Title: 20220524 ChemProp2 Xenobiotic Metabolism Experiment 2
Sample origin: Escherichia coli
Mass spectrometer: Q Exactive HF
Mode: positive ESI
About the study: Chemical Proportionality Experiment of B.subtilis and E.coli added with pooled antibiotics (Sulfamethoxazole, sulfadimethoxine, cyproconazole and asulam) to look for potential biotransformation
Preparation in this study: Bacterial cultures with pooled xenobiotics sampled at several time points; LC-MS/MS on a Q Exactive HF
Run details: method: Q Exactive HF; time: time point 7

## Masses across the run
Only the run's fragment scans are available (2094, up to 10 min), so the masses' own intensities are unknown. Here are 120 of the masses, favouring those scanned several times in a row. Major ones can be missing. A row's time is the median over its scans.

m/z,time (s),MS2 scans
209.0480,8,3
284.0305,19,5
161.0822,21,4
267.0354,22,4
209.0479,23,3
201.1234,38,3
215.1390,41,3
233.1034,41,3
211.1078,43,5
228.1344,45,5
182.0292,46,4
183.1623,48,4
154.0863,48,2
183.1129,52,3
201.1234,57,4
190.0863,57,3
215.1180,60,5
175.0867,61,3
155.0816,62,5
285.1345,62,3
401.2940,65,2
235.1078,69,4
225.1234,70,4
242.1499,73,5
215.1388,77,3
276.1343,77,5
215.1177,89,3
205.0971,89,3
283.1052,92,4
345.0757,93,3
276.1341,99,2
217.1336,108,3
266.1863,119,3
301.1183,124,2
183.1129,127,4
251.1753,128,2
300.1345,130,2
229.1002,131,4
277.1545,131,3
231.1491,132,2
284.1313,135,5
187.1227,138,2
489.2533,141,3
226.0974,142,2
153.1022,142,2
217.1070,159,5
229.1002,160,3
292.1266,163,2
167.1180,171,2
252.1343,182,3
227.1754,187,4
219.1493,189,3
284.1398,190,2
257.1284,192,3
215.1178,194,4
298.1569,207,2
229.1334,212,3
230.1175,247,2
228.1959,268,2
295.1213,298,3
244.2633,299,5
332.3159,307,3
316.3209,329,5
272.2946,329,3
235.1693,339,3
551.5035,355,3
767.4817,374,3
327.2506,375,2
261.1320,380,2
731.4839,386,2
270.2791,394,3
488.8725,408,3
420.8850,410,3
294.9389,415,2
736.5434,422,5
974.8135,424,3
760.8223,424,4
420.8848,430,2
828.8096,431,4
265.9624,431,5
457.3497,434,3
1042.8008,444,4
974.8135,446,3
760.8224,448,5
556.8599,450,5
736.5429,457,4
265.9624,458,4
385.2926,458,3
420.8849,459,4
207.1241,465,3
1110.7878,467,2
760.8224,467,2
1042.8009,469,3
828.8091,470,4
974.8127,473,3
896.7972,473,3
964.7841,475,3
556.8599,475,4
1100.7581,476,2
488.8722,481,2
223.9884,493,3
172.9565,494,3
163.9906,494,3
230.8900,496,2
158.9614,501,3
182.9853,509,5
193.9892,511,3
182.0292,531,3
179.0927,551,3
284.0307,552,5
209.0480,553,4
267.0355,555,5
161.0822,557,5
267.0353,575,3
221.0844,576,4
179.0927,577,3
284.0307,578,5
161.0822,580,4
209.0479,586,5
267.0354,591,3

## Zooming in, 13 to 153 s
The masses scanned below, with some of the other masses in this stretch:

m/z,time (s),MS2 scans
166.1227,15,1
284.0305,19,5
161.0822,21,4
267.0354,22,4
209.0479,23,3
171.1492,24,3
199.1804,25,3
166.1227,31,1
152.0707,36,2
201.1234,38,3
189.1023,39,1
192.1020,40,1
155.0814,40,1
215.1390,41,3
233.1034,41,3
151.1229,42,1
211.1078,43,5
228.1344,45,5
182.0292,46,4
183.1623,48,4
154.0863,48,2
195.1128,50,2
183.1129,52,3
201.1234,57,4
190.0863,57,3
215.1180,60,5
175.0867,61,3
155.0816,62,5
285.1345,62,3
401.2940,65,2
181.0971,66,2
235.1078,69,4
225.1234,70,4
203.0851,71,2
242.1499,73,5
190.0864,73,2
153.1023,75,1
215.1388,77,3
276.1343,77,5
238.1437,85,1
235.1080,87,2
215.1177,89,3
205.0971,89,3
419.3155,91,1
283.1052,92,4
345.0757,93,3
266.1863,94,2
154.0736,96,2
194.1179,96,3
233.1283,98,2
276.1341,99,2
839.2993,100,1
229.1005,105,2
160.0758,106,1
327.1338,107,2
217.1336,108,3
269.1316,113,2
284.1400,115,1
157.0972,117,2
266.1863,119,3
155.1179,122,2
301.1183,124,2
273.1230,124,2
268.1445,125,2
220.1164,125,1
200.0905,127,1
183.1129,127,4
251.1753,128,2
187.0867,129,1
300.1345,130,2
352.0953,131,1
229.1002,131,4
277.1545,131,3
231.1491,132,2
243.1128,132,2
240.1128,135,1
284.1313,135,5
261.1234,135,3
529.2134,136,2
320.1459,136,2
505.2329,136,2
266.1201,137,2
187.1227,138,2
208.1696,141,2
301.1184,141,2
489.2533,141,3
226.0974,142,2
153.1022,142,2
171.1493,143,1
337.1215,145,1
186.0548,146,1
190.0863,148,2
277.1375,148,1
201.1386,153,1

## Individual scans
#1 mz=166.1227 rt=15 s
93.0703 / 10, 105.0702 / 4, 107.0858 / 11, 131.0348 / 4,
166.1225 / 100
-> Assigned product ions: 107.0858 C8H11+, 93.0703 C7H9+. The ion is C10H16NO+.

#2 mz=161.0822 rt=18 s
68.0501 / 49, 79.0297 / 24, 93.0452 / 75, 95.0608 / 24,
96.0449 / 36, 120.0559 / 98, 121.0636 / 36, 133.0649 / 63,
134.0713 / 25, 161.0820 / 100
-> Peaks explained: 134.0713 C7H8N3+, 120.0559 C6H6N3+, 95.0608 C5H7N2+, 93.0452 C5H5N2+, 79.0297 C4H3N2+, 68.0501 C4H6N+. The ion is C8H9N4+.

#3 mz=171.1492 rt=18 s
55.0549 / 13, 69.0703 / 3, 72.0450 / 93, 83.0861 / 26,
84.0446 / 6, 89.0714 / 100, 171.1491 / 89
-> Peaks explained: 89.0714 C3H9N2O+, 83.0861 C6H11+, 72.0450 C3H6NO+, 55.0549 C4H7+. Likely formula C9H18N2O ([M+H]+, ion C9H19N2O+).
Possible structures for C9H18N2O [M+H]+ (probability):
3-Cyclohexyl-1,1-dimethylurea, CN(C)C(=O)NC1CCCCC1: 0.28
not listed: 0.72

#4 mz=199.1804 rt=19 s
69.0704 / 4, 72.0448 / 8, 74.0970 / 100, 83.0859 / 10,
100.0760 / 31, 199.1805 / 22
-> Fragment formulas: 100.0760 C5H10NO+, 83.0859 C6H11+, 74.0970 C4H12N+. Likely formula C11H22N2O ([M+H]+, ion C11H23N2O+). Likely class: Organic carbonic acids and derivatives.
Possible structures for C11H22N2O [M+H]+ (probability):
3-cyclohexyl-1,1-diethylurea, CCN(CC)C(=O)NC1CCCCC1: 0.20
not listed: 0.80

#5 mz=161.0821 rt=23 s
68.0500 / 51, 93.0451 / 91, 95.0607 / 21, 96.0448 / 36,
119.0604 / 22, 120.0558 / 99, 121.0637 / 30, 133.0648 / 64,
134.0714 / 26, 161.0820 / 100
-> Assigned ions: 120.0558 C6H6N3+, 93.0451 C5H5N2+. The ion is C8H9N4+.

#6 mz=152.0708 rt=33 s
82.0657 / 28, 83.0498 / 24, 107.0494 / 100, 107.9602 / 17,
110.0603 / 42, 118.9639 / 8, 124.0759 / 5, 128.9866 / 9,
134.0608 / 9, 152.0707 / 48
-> Tentatively 4-Hydroxyphenylacetamide, NC(=O)Cc1ccc(O)cc1 (C8H9NO2, [M+H]+).
Possible structures for C8H9NO2 [M+H]+ (probability):
4-Hydroxyphenylacetamide, NC(=O)Cc1ccc(O)cc1: 0.65
Acetaminophen, CC(=O)Nc1ccc(O)cc1: 0.08
not listed: 0.27

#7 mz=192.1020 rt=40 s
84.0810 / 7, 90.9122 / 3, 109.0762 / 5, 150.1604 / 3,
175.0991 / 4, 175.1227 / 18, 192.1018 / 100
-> Tentative composition C11H14NO2+.

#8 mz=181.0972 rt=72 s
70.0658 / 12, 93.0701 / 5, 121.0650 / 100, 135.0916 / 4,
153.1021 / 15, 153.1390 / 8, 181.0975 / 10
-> The ion is C9H13N2O2+.

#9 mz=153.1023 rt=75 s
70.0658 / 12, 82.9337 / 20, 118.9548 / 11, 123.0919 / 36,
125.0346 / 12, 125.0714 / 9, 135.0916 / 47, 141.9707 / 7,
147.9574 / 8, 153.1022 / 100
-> Fragment formulas: 135.0916 C8H11N2+, 125.0714 C6H9N2O+, 123.0919 C7H11N2+, 70.0658 C4H8N+. The ion is C8H13N2O+.

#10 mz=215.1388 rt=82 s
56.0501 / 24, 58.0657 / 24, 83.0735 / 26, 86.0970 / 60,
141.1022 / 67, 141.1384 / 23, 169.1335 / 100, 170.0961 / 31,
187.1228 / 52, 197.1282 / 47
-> Assigned ions: 169.1335 C9H17N2O+, 141.1022 C7H13N2O+. Likely formula C10H18N2O3 ([M+H]+, ion C10H19N2O3+).
Possible structures for C10H18N2O3 [M+H]+ (probability):
3-butan-2-yl-6-(1-hydroxyethyl)piperazine-2,5-dione, CCC(C)C1NC(=O)C(C(C)O)NC1=O (in silico): 0.09
CC(C)CC1NC(=O)C(C(C)O)NC1=O: 0.07
not listed: 0.84

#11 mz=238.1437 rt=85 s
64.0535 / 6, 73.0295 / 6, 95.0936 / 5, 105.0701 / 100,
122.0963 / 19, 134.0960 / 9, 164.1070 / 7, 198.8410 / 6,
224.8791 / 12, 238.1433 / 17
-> Fragments: 164.1070 C10H14NO+, 134.0960 C9H12N+, 122.0963 C8H12N+, 105.0701 C8H9+, 73.0295 C3H5O2+. Likely formula C13H19NO3 ([M+H]+, ion C13H20NO3+).

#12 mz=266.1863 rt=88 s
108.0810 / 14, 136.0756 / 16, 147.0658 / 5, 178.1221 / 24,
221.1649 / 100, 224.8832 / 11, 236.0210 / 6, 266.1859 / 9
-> Tentative composition C14H24N3O2+.

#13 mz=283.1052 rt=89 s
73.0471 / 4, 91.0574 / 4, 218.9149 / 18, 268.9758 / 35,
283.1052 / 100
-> The ion is C14H16N2NaO3+. This ion alone may not settle the call.

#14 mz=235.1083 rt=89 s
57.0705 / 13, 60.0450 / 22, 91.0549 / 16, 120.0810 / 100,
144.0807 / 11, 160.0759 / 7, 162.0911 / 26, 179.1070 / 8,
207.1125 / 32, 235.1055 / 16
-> Assigned product ions: 207.1125 C11H15N2O2+, 120.0810 C8H10N+. [M+H]+ of C12H14N2O3; a weak lead is CYCLO(-PHE-SER), O=C1NC(Cc2ccccc2)C(=O)NC1CO or something close to it. Likely class: Carboxylic acids and derivatives.

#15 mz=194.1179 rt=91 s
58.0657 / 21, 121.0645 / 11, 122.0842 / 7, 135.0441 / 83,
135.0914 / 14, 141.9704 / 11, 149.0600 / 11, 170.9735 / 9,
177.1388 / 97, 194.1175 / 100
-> Likely formula C11H15NO2 ([M+H]+, ion C11H16NO2+). This scan alone may not settle the call.

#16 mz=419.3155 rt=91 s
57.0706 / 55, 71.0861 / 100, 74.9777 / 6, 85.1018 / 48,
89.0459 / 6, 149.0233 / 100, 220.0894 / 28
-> Fragments: 149.0233 C8H5O3+, 85.1018 C6H13+, 71.0861 C5H11+, 57.0706 C4H9+. Likely formula C26H42O4 ([M+H]+, ion C26H43O4+). Likely class: Benzene and substituted derivatives.

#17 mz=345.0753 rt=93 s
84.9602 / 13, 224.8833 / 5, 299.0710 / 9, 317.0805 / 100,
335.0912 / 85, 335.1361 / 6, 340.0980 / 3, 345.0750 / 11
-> Fragments: 317.0805 C20H13O4+, 299.0710 C20H11O3+. Tentative composition C21H13O5+.

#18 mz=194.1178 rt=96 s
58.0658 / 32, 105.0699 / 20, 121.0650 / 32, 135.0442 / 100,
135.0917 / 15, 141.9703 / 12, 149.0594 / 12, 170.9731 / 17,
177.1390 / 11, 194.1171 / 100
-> Peaks explained: 135.0442 C8H7O2+, 121.0650 C8H9O+, 58.0658 C3H8N+. Likely formula C11H15NO2 ([M+H]+, ion C11H16NO2+).

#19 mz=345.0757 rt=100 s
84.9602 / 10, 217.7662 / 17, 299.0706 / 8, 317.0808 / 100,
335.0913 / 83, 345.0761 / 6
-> Assigned product ions: 317.0808 C20H13O4+, 299.0706 C20H11O3+. Tentative composition C21H13O5+. Some main peaks are unassigned, so the spectrum may be mixed.

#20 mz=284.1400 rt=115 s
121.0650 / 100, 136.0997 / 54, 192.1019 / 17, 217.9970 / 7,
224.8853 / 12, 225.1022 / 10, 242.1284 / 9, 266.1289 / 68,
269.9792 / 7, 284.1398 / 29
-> Fragment formulas: 266.1289 C16H16N3O+, 242.1284 C14H16N3O+, 225.1022 C14H13N2O+, 192.1019 C11H14NO2+, 121.0650 C8H9O+. Likely formula C16H17N3O2 ([M+H]+, ion C16H18N3O2+).

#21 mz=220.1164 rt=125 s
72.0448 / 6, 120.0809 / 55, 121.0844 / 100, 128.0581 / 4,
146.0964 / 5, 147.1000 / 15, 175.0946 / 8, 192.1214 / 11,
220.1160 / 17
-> The ion is C12H15N2O2+. What was isolated is the M+1 isotope of that ion.

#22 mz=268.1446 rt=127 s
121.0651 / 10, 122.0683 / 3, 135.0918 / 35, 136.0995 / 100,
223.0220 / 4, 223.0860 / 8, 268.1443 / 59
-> Peaks explained: 223.0860 C14H11N2O+, 135.0918 C8H11N2+, 121.0651 C8H9O+. The ion is C16H18N3O+.
Possible structures for C16H17N3O [M+H]+ (probability):
3-[2-(dimethylamino)anilino]-1,3-dihydroindol-2-one, CN(C)c1ccccc1NC1C(=O)Nc2ccccc21: 0.10
3-[4-(dimethylamino)anilino]-1,3-dihydroindol-2-one, CN(C)c1ccc(NC2C(=O)Nc3ccccc32)cc1: 0.06
not listed: 0.84

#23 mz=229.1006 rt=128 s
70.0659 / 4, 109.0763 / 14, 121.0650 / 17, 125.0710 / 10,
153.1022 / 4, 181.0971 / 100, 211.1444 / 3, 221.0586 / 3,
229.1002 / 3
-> Assigned product ions: 181.0971 C9H13N2O2+, 121.0650 C8H9O+, 109.0763 C6H9N2+. The ion is C10H17N2O2S+.

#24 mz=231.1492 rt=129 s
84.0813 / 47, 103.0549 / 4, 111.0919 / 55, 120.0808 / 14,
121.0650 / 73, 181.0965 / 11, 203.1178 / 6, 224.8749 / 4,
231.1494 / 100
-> Peaks explained: 121.0650 C8H9O+, 111.0919 C6H11N2+. The ion is C14H19N2O+.
Possible structures for C14H20N2O2 [M+H-H2O]+ (probability):
N-[2-(4-hydroxyphenyl)ethyl]piperidine-2-carboxamide, O=C(NCCc1ccc(O)cc1)C1CCCCN1: 0.24
O=C(NC1CCCc2occc21)C1CCCCN1: 0.07
not listed: 0.69

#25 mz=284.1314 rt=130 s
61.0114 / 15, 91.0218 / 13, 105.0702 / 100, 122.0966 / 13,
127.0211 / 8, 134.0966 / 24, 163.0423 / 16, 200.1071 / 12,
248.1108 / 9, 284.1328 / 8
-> Fragment formulas: 163.0423 C6H11O3S+, 134.0966 C9H12N+, 122.0966 C8H12N+, 105.0702 C8H9+, 91.0218 C3H7OS+, 61.0114 C2H5S+. Likely formula C14H21NO3S ([M+H]+, ion C14H22NO3S+).

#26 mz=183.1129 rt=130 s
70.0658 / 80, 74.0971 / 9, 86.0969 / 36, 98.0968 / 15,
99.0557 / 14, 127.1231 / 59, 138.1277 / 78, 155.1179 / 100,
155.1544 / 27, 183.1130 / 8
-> Fragments: 155.1179 C8H15N2O+, 127.1231 C7H15N2+, 70.0658 C4H8N+. The ion is C9H15N2O2+.
Possible structures for C9H14N2O2 [M+H]+ (probability):
Cyclo(dehydroala-Leu), C=C1NC(=O)C(CC(C)C)NC1=O: 0.22
Cyclo-(dehydroAla-Ile), C=C1NC(=O)C(C(C)CC)NC1=O: 0.04
not listed: 0.74

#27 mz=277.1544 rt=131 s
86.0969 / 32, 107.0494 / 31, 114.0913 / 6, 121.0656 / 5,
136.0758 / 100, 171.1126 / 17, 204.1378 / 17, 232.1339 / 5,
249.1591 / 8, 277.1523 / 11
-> Fragments: 136.0758 C8H10NO+, 86.0969 C5H12N+. Level 2: Cyclo(Tyr-Leu) | C15H20N2O3 | [M+H]+ | C(C(C)C)C1NC(=O)C(Cc2ccc(O)cc2)NC1=O No standard was run, so an isomer is possible.

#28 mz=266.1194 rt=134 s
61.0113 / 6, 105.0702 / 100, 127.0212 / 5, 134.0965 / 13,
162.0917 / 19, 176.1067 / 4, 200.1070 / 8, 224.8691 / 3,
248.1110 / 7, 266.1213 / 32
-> Elutes with scan 25, and together they fit one molecule, C14H21NO3S, as [M+H]+ there and [M+H-H2O]+ here. Without that clue: Candidate ion formulas, none certain: C14H17FNO3+ 0.09. Small ions: 134.0965 C9H12N+, 105.0702 C8H9+.

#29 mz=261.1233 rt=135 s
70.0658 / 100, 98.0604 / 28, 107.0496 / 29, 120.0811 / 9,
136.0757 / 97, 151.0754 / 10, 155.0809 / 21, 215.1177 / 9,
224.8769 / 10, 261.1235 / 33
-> Assigned ions: 136.0757 C8H10NO+, 107.0496 C7H7O+, 70.0658 C4H8N+. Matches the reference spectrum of cyclo(tyrosyl-prolyl). Formula C14H16N2O3, ion [M+H]+, structure O=C1C(Cc2ccc(O)cc2)N=C(O)C2CCCN12. Compound class: Organic acids and derivatives / Carboxylic acids and derivatives.

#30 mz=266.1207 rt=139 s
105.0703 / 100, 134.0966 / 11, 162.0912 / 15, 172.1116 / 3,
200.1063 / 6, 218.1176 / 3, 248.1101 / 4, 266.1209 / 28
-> Appears at about the same time as scan 25, and the two masses fit one molecule, C14H21NO3S, as [M+H]+ there and [M+H-H2O]+ here. So this ion is probably C14H20NO2S+.

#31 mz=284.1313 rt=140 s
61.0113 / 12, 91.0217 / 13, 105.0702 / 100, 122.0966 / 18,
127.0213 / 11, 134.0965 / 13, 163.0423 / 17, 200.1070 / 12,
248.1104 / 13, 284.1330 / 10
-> Fragments: 248.1104 C14H18NOS+, 163.0423 C6H11O3S+, 134.0965 C9H12N+, 122.0966 C8H12N+, 105.0702 C8H9+, 91.0217 C3H7OS+. Likely formula C14H21NO3S ([M+H]+, ion C14H22NO3S+).

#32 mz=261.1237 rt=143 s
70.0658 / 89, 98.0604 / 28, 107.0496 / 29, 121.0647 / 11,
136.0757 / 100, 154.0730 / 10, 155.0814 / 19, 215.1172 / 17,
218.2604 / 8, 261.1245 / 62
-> Fragments: 136.0757 C8H10NO+, 70.0658 C4H8N+. [M+H]+, C14H16N2O3, Oc1ccc(CC2N=C(O)C3CCCN3C2=O)cc1, cyclo(tyrosyl-prolyl) [level 2]

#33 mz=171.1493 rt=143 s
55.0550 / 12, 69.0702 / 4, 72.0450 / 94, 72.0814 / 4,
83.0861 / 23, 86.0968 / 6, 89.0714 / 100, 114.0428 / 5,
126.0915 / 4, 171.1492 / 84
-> Assigned ions: 126.0915 C7H12NO+, 89.0714 C3H9N2O+, 86.0968 C5H12N+, 83.0861 C6H11+, 72.0450 C3H6NO+, 55.0550 C4H7+. Likely formula C9H18N2O ([M+H]+, ion C9H19N2O+).
Possible structures for C9H18N2O [M+H]+ (probability):
3-Cyclohexyl-1,1-dimethylurea, CN(C)C(=O)NC1CCCCC1: 0.38
not listed: 0.62

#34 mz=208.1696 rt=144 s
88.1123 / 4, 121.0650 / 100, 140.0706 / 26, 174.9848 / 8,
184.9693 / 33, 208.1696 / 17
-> Assigned product ions: 121.0650 C8H9O+, 88.1123 C5H14N+. The ion is C13H22NO+. Likely class: Phenols.

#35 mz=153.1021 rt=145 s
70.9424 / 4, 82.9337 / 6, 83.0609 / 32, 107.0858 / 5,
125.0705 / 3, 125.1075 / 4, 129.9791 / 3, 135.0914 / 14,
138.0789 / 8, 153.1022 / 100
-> The ion is C8H13N2O+.

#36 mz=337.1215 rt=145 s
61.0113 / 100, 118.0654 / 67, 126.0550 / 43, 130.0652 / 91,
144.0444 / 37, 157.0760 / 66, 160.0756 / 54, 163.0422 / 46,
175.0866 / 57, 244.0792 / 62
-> Reads as calcium adduct ion (CaC10H25N4O4S+).

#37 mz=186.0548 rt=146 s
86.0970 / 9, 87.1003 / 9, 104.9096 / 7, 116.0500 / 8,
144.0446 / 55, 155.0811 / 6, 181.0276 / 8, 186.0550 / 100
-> The ion is C11H8NO2+. This scan alone may not settle the call.

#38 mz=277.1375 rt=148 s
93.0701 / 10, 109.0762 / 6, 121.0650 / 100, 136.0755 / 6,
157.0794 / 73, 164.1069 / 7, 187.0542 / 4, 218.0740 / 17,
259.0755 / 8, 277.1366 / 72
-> Candidate ion formulas, none certain: C15H21N2OS+ 0.32. Small ions: 164.1069 C10H14NO+, 136.0755 C8H10NO+, 121.0650 C8H9O+, 109.0762 C6H9N2+, 93.0701 C7H9+.

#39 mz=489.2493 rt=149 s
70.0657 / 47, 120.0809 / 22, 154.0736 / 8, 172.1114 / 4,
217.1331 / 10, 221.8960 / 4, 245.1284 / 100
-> Assigned ions: 245.1284 C14H17N2O2+, 70.0657 C4H8N+. The ion is C28H33N4O4+. Likely class: Carboxylic acids and derivatives.

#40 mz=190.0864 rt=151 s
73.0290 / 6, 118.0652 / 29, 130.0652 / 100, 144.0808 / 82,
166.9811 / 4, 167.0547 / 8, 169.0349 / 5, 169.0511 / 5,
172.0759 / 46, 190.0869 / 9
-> Peaks explained: 172.0759 C11H10NO+, 144.0808 C10H10N+, 130.0652 C9H8N+. Likely formula C11H11NO2 ([M+H]+, ion C11H12NO2+).
Possible structures for C11H11NO2 [M+H]+ (probability):
2-hydroxy-3-(1H-indol-3-yl)propanal, O=CC(O)Cc1c[nH]c2ccccc12: 0.13
2-hydroxy-3-(1H-indol-2-yl)propanal, O=CC(O)Cc1cc2ccccc2[nH]1: 0.05
not listed: 0.82

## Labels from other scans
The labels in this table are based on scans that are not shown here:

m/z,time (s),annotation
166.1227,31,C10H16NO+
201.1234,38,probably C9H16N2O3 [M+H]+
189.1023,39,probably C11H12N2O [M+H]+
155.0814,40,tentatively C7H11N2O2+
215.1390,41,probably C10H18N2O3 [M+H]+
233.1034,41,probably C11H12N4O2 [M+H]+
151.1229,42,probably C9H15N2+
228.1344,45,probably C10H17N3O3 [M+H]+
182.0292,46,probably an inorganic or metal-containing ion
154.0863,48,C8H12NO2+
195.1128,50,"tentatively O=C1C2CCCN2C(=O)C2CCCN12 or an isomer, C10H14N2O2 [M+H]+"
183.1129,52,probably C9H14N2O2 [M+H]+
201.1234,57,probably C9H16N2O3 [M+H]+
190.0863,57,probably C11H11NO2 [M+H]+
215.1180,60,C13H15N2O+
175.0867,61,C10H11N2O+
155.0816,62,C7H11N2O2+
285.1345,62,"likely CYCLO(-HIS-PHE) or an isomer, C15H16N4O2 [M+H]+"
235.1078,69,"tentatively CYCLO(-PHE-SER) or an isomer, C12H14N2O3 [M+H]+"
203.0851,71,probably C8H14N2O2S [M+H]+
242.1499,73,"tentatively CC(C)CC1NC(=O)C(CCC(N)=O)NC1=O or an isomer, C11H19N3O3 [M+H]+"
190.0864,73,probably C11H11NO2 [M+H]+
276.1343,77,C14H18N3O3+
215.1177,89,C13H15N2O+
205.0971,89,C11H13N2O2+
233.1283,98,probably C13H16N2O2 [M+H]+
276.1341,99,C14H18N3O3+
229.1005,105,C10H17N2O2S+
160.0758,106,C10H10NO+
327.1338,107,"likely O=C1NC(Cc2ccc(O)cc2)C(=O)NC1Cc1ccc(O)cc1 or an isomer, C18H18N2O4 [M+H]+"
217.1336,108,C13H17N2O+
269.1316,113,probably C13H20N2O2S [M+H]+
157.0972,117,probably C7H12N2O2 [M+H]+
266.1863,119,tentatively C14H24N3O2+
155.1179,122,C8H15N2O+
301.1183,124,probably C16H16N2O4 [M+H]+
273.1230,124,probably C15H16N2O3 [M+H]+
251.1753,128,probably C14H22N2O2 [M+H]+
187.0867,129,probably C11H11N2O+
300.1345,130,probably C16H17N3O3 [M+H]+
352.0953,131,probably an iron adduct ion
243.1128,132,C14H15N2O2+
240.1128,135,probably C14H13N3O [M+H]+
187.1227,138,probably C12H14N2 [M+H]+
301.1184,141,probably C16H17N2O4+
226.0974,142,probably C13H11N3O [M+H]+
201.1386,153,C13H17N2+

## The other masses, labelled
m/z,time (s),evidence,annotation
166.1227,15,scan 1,C10H16NO+
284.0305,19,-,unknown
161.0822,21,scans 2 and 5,C8H9N4+
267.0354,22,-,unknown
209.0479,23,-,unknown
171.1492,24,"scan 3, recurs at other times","probably C9H18N2O [M+H]+ (perhaps background, or a peak's tail)"
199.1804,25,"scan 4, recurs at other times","probably C11H22N2O [M+H]+ (perhaps background, or a peak's tail)"
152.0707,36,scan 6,"tentatively 4-Hydroxyphenylacetamide, C8H9NO2 [M+H]+"
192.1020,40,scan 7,tentatively C11H14NO2+
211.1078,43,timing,probably [M+H-NH3]+ of the molecule that gives 228.1344 (C10H17N3O3)
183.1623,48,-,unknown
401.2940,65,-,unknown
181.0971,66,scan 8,C9H13N2O2+
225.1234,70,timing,probably [M+H-NH3]+ of the molecule that gives 242.1499 (tentatively CC(C)CC1NC(=O)C(CCC(N)=O)NC1=O or an isomer)
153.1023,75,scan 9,C8H13N2O+
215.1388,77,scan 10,probably C10H18N2O3 [M+H]+
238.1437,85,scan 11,probably C13H19NO3 [M+H]+
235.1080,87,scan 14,"tentatively CYCLO(-PHE-SER) or an isomer, C12H14N2O3 [M+H]+"
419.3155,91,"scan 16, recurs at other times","probably C26H42O4 [M+H]+ (perhaps background, or a peak's tail)"
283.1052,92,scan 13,probably C14H16N2NaO3+
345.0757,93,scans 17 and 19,tentatively C21H13O5+
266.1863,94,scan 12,tentatively C14H24N3O2+
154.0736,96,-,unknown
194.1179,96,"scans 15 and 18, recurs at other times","probably C11H15NO2 [M+H]+ (perhaps background, or a peak's tail)"
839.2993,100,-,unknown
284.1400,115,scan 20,probably C16H17N3O2 [M+H]+
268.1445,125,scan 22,C16H18N3O+
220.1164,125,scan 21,perhaps an isotope peak of C12H15N2O2+
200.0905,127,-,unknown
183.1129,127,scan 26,C9H15N2O2+
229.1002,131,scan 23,C10H17N2O2S+
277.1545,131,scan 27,"putatively Cyclo(Tyr-Leu) or an isomer, C15H20N2O3 [M+H]+"
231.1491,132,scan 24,C14H19N2O+
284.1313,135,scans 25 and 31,probably C14H21NO3S [M+H]+
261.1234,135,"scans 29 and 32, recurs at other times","putatively cyclo(tyrosyl-prolyl), C14H16N2O3 [M+H]+ (perhaps background, or a peak's tail)"
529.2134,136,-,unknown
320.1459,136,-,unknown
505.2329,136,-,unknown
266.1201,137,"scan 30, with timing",probably [M+H-H2O]+ of the molecule that gives 284.1313 (C14H21NO3S)
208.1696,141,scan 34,C13H22NO+
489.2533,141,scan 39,C28H33N4O4+
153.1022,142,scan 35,C8H13N2O+
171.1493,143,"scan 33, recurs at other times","probably C9H18N2O [M+H]+ (perhaps background, or a peak's tail)"
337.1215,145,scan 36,probably a calcium adduct ion
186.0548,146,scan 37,probably C11H8NO2+
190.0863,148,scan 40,probably C11H11NO2 [M+H]+
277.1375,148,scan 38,unknown

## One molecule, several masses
- At 45 s, 2 masses probably come from one molecule, C10H17N3O3: 228.1344 [M+H]+ and 211.1078 [M+H-NH3]+.
- At 73 s, 2 masses probably come from one molecule, tentatively CC(C)CC1NC(=O)C(CCC(N)=O)NC1=O or an isomer (C11H19N3O3): 242.1499 [M+H]+ and 225.1234 [M+H-NH3]+.
- At 135 s, 2 masses probably come from one molecule, C14H21NO3S: 284.1313 [M+H]+ and 266.1201 [M+H-H2O]+.